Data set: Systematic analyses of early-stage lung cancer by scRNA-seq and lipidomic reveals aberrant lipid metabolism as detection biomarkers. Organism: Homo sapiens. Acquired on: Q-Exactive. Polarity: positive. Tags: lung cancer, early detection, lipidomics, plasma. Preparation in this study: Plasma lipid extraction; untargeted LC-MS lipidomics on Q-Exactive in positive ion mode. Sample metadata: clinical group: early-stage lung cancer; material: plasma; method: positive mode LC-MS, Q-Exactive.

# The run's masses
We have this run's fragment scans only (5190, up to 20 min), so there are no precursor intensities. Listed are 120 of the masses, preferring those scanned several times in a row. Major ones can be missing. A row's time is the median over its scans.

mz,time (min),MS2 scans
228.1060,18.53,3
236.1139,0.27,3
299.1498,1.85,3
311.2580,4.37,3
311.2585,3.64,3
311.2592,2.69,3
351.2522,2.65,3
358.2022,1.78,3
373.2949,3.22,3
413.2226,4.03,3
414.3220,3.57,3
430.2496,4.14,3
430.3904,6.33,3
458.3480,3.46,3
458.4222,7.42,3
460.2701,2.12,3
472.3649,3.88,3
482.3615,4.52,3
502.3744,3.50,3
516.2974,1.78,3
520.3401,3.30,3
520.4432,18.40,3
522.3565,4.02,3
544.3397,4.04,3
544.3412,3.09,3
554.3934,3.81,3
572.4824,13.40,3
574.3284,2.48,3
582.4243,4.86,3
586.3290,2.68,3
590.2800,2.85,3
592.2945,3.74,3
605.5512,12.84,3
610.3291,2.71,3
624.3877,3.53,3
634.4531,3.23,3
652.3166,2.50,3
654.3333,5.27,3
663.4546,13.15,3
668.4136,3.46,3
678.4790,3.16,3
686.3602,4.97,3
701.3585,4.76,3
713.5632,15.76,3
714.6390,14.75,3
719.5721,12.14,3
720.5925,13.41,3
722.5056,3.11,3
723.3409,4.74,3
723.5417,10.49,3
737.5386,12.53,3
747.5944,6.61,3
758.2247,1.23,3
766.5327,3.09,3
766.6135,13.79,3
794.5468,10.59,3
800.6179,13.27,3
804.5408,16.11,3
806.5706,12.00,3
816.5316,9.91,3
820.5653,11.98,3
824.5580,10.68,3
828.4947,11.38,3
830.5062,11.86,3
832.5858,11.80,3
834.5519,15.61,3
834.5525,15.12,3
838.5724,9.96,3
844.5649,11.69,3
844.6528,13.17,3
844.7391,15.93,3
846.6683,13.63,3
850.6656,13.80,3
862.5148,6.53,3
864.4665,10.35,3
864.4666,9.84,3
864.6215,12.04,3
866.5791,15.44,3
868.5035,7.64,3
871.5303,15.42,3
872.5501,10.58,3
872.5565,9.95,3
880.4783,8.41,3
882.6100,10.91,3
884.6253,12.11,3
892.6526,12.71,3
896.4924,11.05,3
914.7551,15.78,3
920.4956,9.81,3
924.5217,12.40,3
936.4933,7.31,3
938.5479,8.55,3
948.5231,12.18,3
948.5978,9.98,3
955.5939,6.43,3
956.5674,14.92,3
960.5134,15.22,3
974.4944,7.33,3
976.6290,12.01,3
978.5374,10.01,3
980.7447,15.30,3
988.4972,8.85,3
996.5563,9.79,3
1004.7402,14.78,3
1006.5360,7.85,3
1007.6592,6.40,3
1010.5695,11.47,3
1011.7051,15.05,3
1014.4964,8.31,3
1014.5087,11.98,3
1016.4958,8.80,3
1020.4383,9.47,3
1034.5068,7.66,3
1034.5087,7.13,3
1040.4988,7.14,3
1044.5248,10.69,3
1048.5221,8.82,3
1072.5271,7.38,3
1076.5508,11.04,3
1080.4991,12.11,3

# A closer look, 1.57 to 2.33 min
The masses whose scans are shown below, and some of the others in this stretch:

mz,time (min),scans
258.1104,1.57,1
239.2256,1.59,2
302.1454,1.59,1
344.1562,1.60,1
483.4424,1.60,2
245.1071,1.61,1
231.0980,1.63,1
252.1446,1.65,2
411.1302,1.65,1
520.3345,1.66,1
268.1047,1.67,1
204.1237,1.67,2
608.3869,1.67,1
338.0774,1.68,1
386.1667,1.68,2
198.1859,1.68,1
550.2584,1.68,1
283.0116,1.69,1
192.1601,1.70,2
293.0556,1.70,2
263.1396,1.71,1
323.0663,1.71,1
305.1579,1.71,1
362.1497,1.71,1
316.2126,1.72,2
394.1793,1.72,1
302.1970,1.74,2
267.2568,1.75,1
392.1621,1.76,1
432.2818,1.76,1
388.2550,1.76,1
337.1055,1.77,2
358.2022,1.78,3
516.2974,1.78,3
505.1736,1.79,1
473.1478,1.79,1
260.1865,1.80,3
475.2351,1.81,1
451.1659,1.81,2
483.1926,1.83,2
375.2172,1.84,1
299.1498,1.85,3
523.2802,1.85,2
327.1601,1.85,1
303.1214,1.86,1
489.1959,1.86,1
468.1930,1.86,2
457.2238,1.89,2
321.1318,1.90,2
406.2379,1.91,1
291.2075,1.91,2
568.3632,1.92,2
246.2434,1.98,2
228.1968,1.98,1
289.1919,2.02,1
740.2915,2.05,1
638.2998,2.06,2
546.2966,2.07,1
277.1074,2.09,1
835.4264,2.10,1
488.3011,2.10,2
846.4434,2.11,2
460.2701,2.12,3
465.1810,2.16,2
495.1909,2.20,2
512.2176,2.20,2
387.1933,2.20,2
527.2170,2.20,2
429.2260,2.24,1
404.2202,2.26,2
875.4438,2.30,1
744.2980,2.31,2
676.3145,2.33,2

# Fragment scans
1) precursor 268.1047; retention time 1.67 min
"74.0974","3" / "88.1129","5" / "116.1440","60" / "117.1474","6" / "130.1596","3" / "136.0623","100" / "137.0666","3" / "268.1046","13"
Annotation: Likely Adenosine, Nc1ncnc2c1ncn2C1OC(CO)C(O)C1O or a close isomer (C10H13N5O4, [M+H]+). Estimated probability 0.75. Likely class: Purine nucleosides.
Candidates for C10H13N5O4 [M+H]+, with the chance of each: Adenosine, Nc1ncnc2c1ncn2C1OC(CO)C(O)C1O, p=38%; something else, p=62%
Annotated peaks: m/z 136.0623 C5H6N5+; m/z 268.1046 C10H14N5O4+ (precursor)

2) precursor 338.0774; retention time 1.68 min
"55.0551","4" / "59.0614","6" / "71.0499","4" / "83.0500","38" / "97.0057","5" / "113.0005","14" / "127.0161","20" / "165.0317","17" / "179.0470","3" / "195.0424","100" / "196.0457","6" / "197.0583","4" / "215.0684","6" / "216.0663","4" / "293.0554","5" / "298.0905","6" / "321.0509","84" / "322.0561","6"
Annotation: Losses from the precursor: NH3 to 321.0509. Low-mass fragments fit 59.0614 C2H7N2+.

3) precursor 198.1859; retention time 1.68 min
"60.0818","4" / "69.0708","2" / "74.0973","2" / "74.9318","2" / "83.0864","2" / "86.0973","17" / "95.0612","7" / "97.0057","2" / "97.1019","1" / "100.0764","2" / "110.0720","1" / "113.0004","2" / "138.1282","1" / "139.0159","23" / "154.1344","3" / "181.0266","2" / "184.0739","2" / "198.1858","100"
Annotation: Best ion formula, uncertain: C12H24NO+. This spectrum alone may not be enough to confirm it.

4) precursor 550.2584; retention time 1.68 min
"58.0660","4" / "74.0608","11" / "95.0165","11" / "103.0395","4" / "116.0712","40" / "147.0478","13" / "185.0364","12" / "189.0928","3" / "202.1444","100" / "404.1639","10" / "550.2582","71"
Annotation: Low-mass fragments fit 116.0712 C5H10NO2+, 74.0608 C3H8NO+.

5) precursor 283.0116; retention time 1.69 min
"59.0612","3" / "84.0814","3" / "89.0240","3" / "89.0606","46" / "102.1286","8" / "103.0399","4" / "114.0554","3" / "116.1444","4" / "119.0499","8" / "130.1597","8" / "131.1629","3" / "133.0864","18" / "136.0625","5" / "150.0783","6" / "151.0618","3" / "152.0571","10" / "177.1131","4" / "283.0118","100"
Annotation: Low-mass fragments fit 103.0399 C4H7O3+, 89.0606 C4H9O2+, 89.0240 C3H5O3+, 59.0612 C2H7N2+. Possible markers: 89.0606 (polyethylene glycol unit).

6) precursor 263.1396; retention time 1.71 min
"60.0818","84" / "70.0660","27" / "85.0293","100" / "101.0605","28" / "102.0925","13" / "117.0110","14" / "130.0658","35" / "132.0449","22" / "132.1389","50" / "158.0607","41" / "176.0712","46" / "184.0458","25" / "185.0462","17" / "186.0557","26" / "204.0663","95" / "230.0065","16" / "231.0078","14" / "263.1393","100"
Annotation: Best ion formula, uncertain: C14H19N2O3+. Estimated probability 0.77.
Candidates, with the chance of each: C[N+](C)(C)CC(O)CC(=O)Oc1ccccc1C#N as [M]+ (in silico), p=15%; C[N+](C)(C)C(Cc1c[nH]c2ccc(O)cc12)C(=O)[O-] as [M]+, p=6%; something else, p=79%
Annotated peaks: m/z 60.0818 C3H10N+; m/z 70.0660 C4H8N+; m/z 85.0293 C4H5O2+; m/z 101.0605 C5H9O2+; m/z 102.0925 C5H12NO+; m/z 130.0658 C9H8N+; m/z 132.0449 C8H6NO+; m/z 158.0607 C10H8NO+; m/z 176.0712 C10H10NO2+ (C4H9NO lost); m/z 186.0557 C11H8NO2+; m/z 204.0663 C11H10NO3+ (C3H9N lost); m/z 263.1393 C14H19N2O3+ (precursor)

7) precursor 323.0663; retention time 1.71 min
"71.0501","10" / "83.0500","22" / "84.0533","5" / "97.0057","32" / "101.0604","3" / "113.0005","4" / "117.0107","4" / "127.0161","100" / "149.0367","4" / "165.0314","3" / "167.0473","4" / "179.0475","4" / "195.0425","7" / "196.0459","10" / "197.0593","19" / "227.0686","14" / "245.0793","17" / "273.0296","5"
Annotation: Best ion formula, uncertain: C8H21O9P2+. Estimated probability 0.63.
Annotated peaks: m/z 71.0501 C4H7O+; m/z 83.0500 C5H7O+; m/z 97.0057 CH6O3P+; m/z 113.0005 CH6O4P+; m/z 127.0161 C2H8O4P+; m/z 149.0367 C5H10O3P+; m/z 179.0475 C6H12O4P+; m/z 195.0425 C6H12O5P+; m/z 197.0593 C6H14O5P+; m/z 227.0686 C7H16O6P+ (CH5O3P lost); m/z 273.0296 C7H15O7P2+

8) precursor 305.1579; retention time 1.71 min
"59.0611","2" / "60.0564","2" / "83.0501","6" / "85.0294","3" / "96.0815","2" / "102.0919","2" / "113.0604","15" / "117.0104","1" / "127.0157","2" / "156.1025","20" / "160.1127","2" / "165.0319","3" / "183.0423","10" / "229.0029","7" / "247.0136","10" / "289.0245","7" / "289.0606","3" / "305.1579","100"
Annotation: Composition C12H26NaO7+; not identified further. This ion alone may not settle the call.

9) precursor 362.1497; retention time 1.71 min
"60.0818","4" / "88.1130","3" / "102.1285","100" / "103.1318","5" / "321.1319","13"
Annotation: Candidate ion formulas, none certain: C21H20N3O3+, score 0.34. Low-mass fragments fit 102.1285 C6H16N+.

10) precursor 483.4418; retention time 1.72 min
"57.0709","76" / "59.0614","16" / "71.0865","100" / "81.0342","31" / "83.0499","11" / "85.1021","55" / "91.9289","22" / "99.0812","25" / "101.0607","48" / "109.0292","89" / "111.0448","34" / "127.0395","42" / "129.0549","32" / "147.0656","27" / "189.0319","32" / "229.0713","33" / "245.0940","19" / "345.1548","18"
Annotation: Best ion formula, uncertain: C30H59O4+. Estimated probability 0.54.
Annotated peaks: m/z 57.0709 C4H9+; m/z 71.0865 C5H11+; m/z 81.0342 C5H5O+; m/z 83.0499 C5H7O+; m/z 85.1021 C6H13+; m/z 99.0812 C6H11O+; m/z 101.0607 C5H9O2+; m/z 109.0292 C6H5O2+; m/z 111.0448 C6H7O2+; m/z 127.0395 C6H7O3+; m/z 129.0549 C6H9O3+; m/z 147.0656 C6H11O4+

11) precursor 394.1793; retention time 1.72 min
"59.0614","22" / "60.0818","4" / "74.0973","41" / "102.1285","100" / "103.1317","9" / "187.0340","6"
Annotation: Candidate ion formulas, none certain: C19H28N3O4S+, score 0.26. Low-mass fragments fit 102.1285 C6H16N+, 74.0973 C4H12N+, 59.0614 C2H7N2+.

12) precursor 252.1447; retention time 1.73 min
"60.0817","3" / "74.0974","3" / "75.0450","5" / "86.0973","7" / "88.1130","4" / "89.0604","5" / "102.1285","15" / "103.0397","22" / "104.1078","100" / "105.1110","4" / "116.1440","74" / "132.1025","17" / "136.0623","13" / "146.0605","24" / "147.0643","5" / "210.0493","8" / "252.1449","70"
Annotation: Ion C10H22NO6+, likely [M]+ of C10H22NO6; structure open. This scan alone may not settle the call. Estimated probability 0.73.
Candidates for C10H22NO6 [M]+, with the chance of each: C[N+](C)(C)CCOC(=O)C(O)C(O)C(O)CO (in silico), p=14%; something else, p=86%
Annotated peaks: m/z 75.0450 C3H7O2+; m/z 86.0973 C5H12N+; m/z 89.0604 C4H9O2+; m/z 102.1285 C6H16N+; m/z 103.0397 C4H7O3+; m/z 104.1078 C5H14NO+; m/z 116.1440 C7H18N+; m/z 132.1025 C6H14NO2+; m/z 136.0623 C4H10NO4+; m/z 252.1449 C10H22NO6+ (precursor)

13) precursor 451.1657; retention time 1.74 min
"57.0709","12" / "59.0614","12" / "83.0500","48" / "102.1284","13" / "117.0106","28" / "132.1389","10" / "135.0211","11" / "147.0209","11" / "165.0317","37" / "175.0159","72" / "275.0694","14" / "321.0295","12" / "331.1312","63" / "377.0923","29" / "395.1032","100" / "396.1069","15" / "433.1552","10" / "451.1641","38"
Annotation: Best ion formula, uncertain: C19H33O8P2+. Estimated probability 0.61.
Annotated peaks: m/z 57.0709 C4H9+; m/z 83.0500 C5H7O+; m/z 135.0211 C4H8O3P+; m/z 147.0209 C5H8O3P+; m/z 165.0317 C5H10O4P+; m/z 175.0159 C6H8O4P+; m/z 321.0295 C11H15O7P2+; m/z 377.0923 C15H23O7P2+ (C4H10O lost); m/z 395.1032 C15H25O8P2+ (C4H8 lost); m/z 433.1552 C19H31O7P2+ (H2O lost); m/z 451.1641 C19H33O8P2+ (precursor)

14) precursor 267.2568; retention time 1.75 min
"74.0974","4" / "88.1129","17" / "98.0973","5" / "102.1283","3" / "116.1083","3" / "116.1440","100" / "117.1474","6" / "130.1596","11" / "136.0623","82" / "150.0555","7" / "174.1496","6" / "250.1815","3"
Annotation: Low-mass fragments fit 130.1596 C8H20N+, 116.1440 C7H18N+, 88.1129 C5H14N+.

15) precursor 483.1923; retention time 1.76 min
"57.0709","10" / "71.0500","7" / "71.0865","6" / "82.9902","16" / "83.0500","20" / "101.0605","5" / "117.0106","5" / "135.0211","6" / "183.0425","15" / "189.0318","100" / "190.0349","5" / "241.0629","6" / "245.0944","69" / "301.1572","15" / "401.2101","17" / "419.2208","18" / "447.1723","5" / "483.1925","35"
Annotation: Reads as metal adduct ion. Estimated probability 0.58.

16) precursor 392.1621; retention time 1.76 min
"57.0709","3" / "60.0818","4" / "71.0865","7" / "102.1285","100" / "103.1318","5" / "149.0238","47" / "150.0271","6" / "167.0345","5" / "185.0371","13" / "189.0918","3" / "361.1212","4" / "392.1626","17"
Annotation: Ion C21H27ClNO4+, likely [M+H]+ of C21H26ClNO4; structure open. This scan alone may not settle the call. Estimated probability 0.91.
Candidates for C21H26ClNO4 [M+H]+, with the chance of each: COc1cc(Cl)c(CC2c3cc(OC)c(OC)cc3CCN2C)cc1OC, p=13%; COc1cc2c(cc1OC)C(Cc1ccc(OC)c(OC)c1Cl)N(C)CC2 (in silico), p=4%; something else, p=83%
Annotated peaks: m/z 60.0818 C3H10N+; m/z 71.0865 C5H11+; m/z 102.1285 C6H16N+; m/z 149.0238 C8H5O3+; m/z 167.0345 C8H7O4+; m/z 185.0371 C9H10ClO2+; m/z 392.1626 C21H27ClNO4+ (precursor)

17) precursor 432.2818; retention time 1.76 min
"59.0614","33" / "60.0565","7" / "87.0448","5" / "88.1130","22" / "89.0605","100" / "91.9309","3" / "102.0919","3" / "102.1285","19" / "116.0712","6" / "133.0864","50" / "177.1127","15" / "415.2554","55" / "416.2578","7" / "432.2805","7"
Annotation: Composition C18H42NO10+; not identified further. This scan alone may not settle the call. Estimated probability 0.93.
Annotated peaks: m/z 87.0448 C4H7O2+; m/z 89.0605 C4H9O2+; m/z 133.0864 C6H13O3+; m/z 177.1127 C8H17O4+; m/z 415.2554 C18H39O10+ (NH3 lost); m/z 432.2805 C18H42NO10+ (precursor)

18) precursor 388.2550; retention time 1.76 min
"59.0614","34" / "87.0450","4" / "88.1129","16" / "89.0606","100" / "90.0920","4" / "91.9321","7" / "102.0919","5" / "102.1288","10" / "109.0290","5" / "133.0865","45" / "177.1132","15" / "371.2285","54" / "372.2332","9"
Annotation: [M+NH4]+ of C16H34O9, probably Octaethylene glycol, OCCOCCOCCOCCOCCOCCOCCOCCO. Estimated probability 0.87. Likely class: Organooxygen compounds.
Candidates for C16H34O9 [M+NH4]+, with the chance of each: Octaethylene glycol, OCCOCCOCCOCCOCCOCCOCCOCCO, p=87%; something else, p=13%
Annotated peaks: m/z 89.0606 C4H9O2+ from *CCOCCO; m/z 109.0290 C6H5O2+; m/z 133.0865 C6H13O3+ from *CCOCCOCCO; m/z 177.1132 C8H17O4+ from *CCOCCOCCOCCO; m/z 371.2285 C16H35O9+ (NH3 lost)

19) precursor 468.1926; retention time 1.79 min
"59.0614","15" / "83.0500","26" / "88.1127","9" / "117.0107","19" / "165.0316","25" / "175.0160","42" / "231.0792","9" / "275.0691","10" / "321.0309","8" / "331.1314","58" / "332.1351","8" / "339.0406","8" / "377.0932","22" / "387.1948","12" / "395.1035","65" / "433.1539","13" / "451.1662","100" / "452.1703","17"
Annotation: Candidate ion formulas, none certain: C20H30N5O6S+, score 0.20; C21H31N3O7P+, score 0.17. Losses from the precursor: NH3 to 451.1662. Low-mass fragments fit 88.1127 C5H14N+, 59.0614 C2H7N2+.

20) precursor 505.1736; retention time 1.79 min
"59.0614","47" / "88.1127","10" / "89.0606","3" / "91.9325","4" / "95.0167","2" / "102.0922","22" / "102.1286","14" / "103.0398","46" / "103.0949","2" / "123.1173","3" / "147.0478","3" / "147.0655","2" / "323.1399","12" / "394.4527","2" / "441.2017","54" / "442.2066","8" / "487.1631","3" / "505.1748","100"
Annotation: Low-mass fragments fit 103.0398 C4H7O3+, 102.1286 C6H16N+, 88.1127 C5H14N+, 59.0614 C2H7N2+.

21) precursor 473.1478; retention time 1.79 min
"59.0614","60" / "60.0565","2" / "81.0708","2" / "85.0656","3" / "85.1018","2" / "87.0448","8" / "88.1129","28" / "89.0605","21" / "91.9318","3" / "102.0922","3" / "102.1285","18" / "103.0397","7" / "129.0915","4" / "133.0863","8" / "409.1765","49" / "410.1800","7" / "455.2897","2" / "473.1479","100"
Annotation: Low-mass fragments fit 103.0397 C4H7O3+, 102.1285 C6H16N+, 89.0605 C4H9O2+, 88.1129 C5H14N+, 87.0448 C4H7O2+, 59.0614 C2H7N2+. Possible markers: 89.0605 (polyethylene glycol unit).

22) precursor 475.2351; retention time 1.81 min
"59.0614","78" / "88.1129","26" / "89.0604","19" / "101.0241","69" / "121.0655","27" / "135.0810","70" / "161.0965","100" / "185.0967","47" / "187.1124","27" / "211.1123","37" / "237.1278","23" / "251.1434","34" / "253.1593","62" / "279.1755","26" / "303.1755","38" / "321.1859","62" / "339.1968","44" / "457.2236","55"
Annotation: Tentatively Methylprednisolone hemisuccinate, CC1CC2C(C(O)CC3(C)C2CCC3(O)C(=O)COC(=O)CCC(=O)O)C2(C)C=CC(=O)C=C12 (C26H34O8, [M+H]+). Estimated probability 0.55. Likely class: Steroids and steroid derivatives.
Candidates for C26H34O8 [M+H]+, with the chance of each: Methylprednisolone hemisuccinate, CC1CC2C(C(O)CC3(C)C2CCC3(O)C(=O)COC(=O)CCC(=O)O)C2(C)C=CC(=O)C=C12, p=55%; CC1CC2C(C(OC(=O)CCC(=O)O)CC3(C)C2CCC3(O)C(=O)CO)C2(C)C=CC(=O)C=C12, p=10%; CC1CC2C(C(O)CC3(C)C2CCC3(OC(=O)CCC(=O)O)C(=O)CO)C2(C)C=CC(=O)C=C12, p=9%; CC1=CC(=O)C=C2CCC3C(C(O)CC4(C)C3CCC4(O)C(=O)COC(=O)CCC(=O)O)C12C, p=4%; something else, p=22%
Annotated peaks: m/z 89.0604 C4H9O2+; m/z 101.0241 C4H5O3+; m/z 121.0655 C8H9O+; m/z 135.0810 C9H11O+; m/z 161.0965 C11H13O+; m/z 185.0967 C13H13O+; m/z 187.1124 C13H15O+; m/z 211.1123 C15H15O+; m/z 237.1278 C17H17O+; m/z 251.1434 C18H19O+; m/z 253.1593 C18H21O+; m/z 279.1755 C20H23O+; m/z 321.1859 C22H25O2+; m/z 339.1968 C22H27O3+; m/z 457.2236 C26H33O7+ (H2O lost)

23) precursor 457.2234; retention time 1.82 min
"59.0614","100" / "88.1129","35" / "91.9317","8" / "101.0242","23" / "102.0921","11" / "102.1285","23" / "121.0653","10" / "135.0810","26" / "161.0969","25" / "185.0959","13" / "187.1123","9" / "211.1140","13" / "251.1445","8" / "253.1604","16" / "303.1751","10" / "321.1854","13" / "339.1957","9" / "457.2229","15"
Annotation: Appears at about the same time as scan 22, and the two masses fit one molecule, C26H34O8, as [M+H]+ there and [M+H-H2O]+ here. So this ion is probably C26H33O7+.

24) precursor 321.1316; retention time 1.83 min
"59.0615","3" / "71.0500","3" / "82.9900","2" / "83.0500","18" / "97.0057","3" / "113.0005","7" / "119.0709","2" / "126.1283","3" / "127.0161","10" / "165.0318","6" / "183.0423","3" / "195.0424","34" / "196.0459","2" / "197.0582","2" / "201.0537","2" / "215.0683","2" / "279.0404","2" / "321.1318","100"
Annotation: Best ion formula, uncertain: C15H22NaO6+. This ion alone may not settle the call. Estimated probability 0.74.
Annotated peaks: m/z 71.0500 C4H7O+; m/z 83.0500 C5H7O+; m/z 119.0709 C5H11O3+; m/z 127.0161 C7H4NaO+; m/z 201.0537 C10H10NaO3+; m/z 215.0683 C11H12NaO3+; m/z 321.1318 C15H22NaO6+ (precursor)

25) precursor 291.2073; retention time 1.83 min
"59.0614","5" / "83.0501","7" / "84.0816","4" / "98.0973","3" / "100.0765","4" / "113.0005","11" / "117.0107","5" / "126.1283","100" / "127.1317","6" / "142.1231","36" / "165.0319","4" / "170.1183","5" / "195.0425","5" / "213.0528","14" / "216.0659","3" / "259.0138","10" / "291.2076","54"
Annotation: Ion C17H27N2O2+, likely [M+H]+ of C17H26N2O2; structure open. Estimated probability 0.82.
Annotated peaks: m/z 59.0614 C2H7N2+; m/z 83.0501 C5H7O+; m/z 100.0765 C5H10NO+; m/z 126.1283 C8H16N+; m/z 142.1231 C8H16NO+; m/z 170.1183 C9H16NO2+; m/z 291.2076 C17H27N2O2+ (precursor)

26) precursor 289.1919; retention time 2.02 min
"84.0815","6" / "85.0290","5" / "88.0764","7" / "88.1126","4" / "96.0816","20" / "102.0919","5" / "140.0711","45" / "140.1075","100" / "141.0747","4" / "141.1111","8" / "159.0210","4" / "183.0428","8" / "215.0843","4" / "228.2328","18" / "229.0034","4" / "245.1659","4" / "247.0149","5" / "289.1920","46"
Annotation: Candidate ion formulas, none certain: C17H25N2O2+, score 0.22. Low-mass fragments fit 96.0816 C6H10N+, 88.0764 C4H10NO+, 85.0290 C4H5O2+, 84.0815 C5H10N+.

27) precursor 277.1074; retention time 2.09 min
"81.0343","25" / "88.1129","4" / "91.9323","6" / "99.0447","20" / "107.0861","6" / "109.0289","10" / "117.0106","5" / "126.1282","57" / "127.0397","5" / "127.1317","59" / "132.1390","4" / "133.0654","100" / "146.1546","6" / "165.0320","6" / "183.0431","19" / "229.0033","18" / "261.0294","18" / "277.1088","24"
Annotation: Composition C15H17O5+; not identified further.

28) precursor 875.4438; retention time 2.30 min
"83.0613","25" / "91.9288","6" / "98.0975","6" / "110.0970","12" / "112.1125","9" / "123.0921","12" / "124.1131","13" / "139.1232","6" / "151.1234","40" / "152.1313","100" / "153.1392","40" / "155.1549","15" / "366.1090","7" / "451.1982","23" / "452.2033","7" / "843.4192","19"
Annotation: Ion C47H63N4O12+, likely [M+H]+ of C47H62N4O12; structure open. Estimated probability 0.83.
Candidates for C47H62N4O12 [M+H]+, with the chance of each: COC1C=COC2(C)Oc3c(C)c(O)c4c(c3C2=O)C(=O)C(C=NN2CCN(C3CCCC3)CC2)=C(NC(=O)C(C)=CC=CC(C)C(O)C(C)C(O)C(C)C(OC(C)=O)C1C)C4=O, p=43%; COC1C=COC2(C)OC3C#CC(=O)c4c(O)c(c(C=NN5CCN(C6CCCC6)CC5)c(O)c4C3=C2O)NC(=O)C(C)=CC=CC(C)C(O)C(C)C(O)C(C)C(OC(C)=O)C1C, p=12%; CC(=O)OC1C(C)C(C=O)C=COC2(C)Oc3c(C)c(O)c4c(O)c(c(C=NN5CCN(C6CCCC6)CC5)c(O)c4c3C2=O)NC(=O)C(C)=CC=CC(C)C(O)C(C)C(O)C1C (in silico), p=4%; something else, p=41%
Annotated peaks: m/z 83.0613 C4H7N2+; m/z 98.0975 C6H12N+; m/z 110.0970 C7H12N+; m/z 112.1125 C7H14N+; m/z 123.0921 C7H11N2+; m/z 124.1131 C8H14N+; m/z 139.1232 C8H15N2+; m/z 151.1234 C9H15N2+; m/z 153.1392 C9H17N2+; m/z 155.1549 C9H19N2+; m/z 366.1090 C19H16N3O5+; m/z 843.4192 C46H59N4O11+ (CH4O lost)

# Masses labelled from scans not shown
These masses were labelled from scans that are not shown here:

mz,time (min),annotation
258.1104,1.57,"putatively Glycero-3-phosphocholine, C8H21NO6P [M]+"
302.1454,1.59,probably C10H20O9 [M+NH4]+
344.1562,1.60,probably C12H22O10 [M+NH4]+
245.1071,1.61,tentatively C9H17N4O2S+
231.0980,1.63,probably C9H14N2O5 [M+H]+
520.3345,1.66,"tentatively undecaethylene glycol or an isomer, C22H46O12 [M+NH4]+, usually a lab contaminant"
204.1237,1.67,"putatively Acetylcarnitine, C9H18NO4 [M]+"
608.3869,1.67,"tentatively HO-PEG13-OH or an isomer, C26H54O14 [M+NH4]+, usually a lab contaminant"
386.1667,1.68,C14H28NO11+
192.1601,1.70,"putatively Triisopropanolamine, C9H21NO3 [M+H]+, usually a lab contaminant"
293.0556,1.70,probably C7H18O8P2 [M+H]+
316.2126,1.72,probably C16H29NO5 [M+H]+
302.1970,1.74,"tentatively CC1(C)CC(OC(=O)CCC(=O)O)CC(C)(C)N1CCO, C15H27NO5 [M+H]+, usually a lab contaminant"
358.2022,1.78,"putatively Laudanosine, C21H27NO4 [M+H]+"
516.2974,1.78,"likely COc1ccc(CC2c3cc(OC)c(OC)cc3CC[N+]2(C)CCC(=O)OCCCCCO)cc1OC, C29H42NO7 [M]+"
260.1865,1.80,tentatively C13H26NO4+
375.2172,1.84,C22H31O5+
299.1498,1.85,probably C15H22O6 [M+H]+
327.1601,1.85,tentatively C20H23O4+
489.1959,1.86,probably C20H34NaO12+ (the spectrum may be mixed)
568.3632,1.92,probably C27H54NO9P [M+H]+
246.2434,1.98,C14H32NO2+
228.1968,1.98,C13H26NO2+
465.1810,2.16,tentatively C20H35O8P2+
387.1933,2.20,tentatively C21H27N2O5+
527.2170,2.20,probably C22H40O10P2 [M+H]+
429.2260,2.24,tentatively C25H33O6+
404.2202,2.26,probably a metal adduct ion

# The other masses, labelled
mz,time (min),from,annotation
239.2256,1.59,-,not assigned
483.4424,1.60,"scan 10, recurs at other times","tentatively C30H59O4+ (perhaps background, or a peak's tail)"
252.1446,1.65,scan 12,probably C10H22NO6 [M]+
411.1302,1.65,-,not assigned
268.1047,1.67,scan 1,"likely Adenosine or an isomer, C10H13N5O4 [M+H]+"
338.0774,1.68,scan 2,not assigned
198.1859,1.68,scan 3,tentatively C12H24NO+
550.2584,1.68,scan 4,not assigned
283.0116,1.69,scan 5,not assigned
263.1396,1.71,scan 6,tentatively C14H19N2O3+
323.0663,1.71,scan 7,tentatively C8H21O9P2+
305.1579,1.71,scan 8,probably C12H26NaO7+
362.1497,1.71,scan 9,not assigned
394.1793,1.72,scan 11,not assigned
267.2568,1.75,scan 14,not assigned
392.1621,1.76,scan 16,probably C21H26ClNO4 [M+H]+
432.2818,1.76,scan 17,probably C18H42NO10+
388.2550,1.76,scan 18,"likely Octaethylene glycol, C16H34O9 [M+NH4]+, usually a lab contaminant"
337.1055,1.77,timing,probably [M+K]+ of the molecule that gives 299.1498 (C15H22O6)
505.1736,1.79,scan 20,not assigned
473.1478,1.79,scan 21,not assigned
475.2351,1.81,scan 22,"tentatively Methylprednisolone hemisuccinate, C26H34O8 [M+H]+"
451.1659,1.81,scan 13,tentatively C19H33O8P2+
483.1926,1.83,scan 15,probably a metal adduct ion
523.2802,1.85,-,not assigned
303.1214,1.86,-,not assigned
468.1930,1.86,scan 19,not assigned
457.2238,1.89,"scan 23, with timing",probably [M+H-H2O]+ of the molecule that gives 475.2351 (tentatively Methylprednisolone hemisuccinate)
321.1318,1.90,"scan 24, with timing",probably [M+Na]+ of the molecule that gives 299.1498 (C15H22O6)
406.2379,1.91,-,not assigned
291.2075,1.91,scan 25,probably C17H26N2O2 [M+H]+
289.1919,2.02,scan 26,not assigned
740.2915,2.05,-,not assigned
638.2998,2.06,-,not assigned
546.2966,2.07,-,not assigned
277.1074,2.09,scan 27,probably C15H17O5+
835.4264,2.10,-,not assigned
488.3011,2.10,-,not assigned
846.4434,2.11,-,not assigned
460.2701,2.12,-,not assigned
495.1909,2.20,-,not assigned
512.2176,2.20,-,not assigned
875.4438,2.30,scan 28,probably C47H62N4O12 [M+H]+
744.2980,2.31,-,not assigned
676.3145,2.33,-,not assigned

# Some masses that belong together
- At 1.81 min, 2 masses probably come from one molecule, tentatively Methylprednisolone hemisuccinate (C26H34O8): 475.2351 [M+H]+ and 457.2238 [M+H-H2O]+.
- At 1.85 min, 3 masses probably come from one molecule, C15H22O6: 299.1498 [M+H]+, 321.1318 [M+Na]+ and 337.1055 [M+K]+.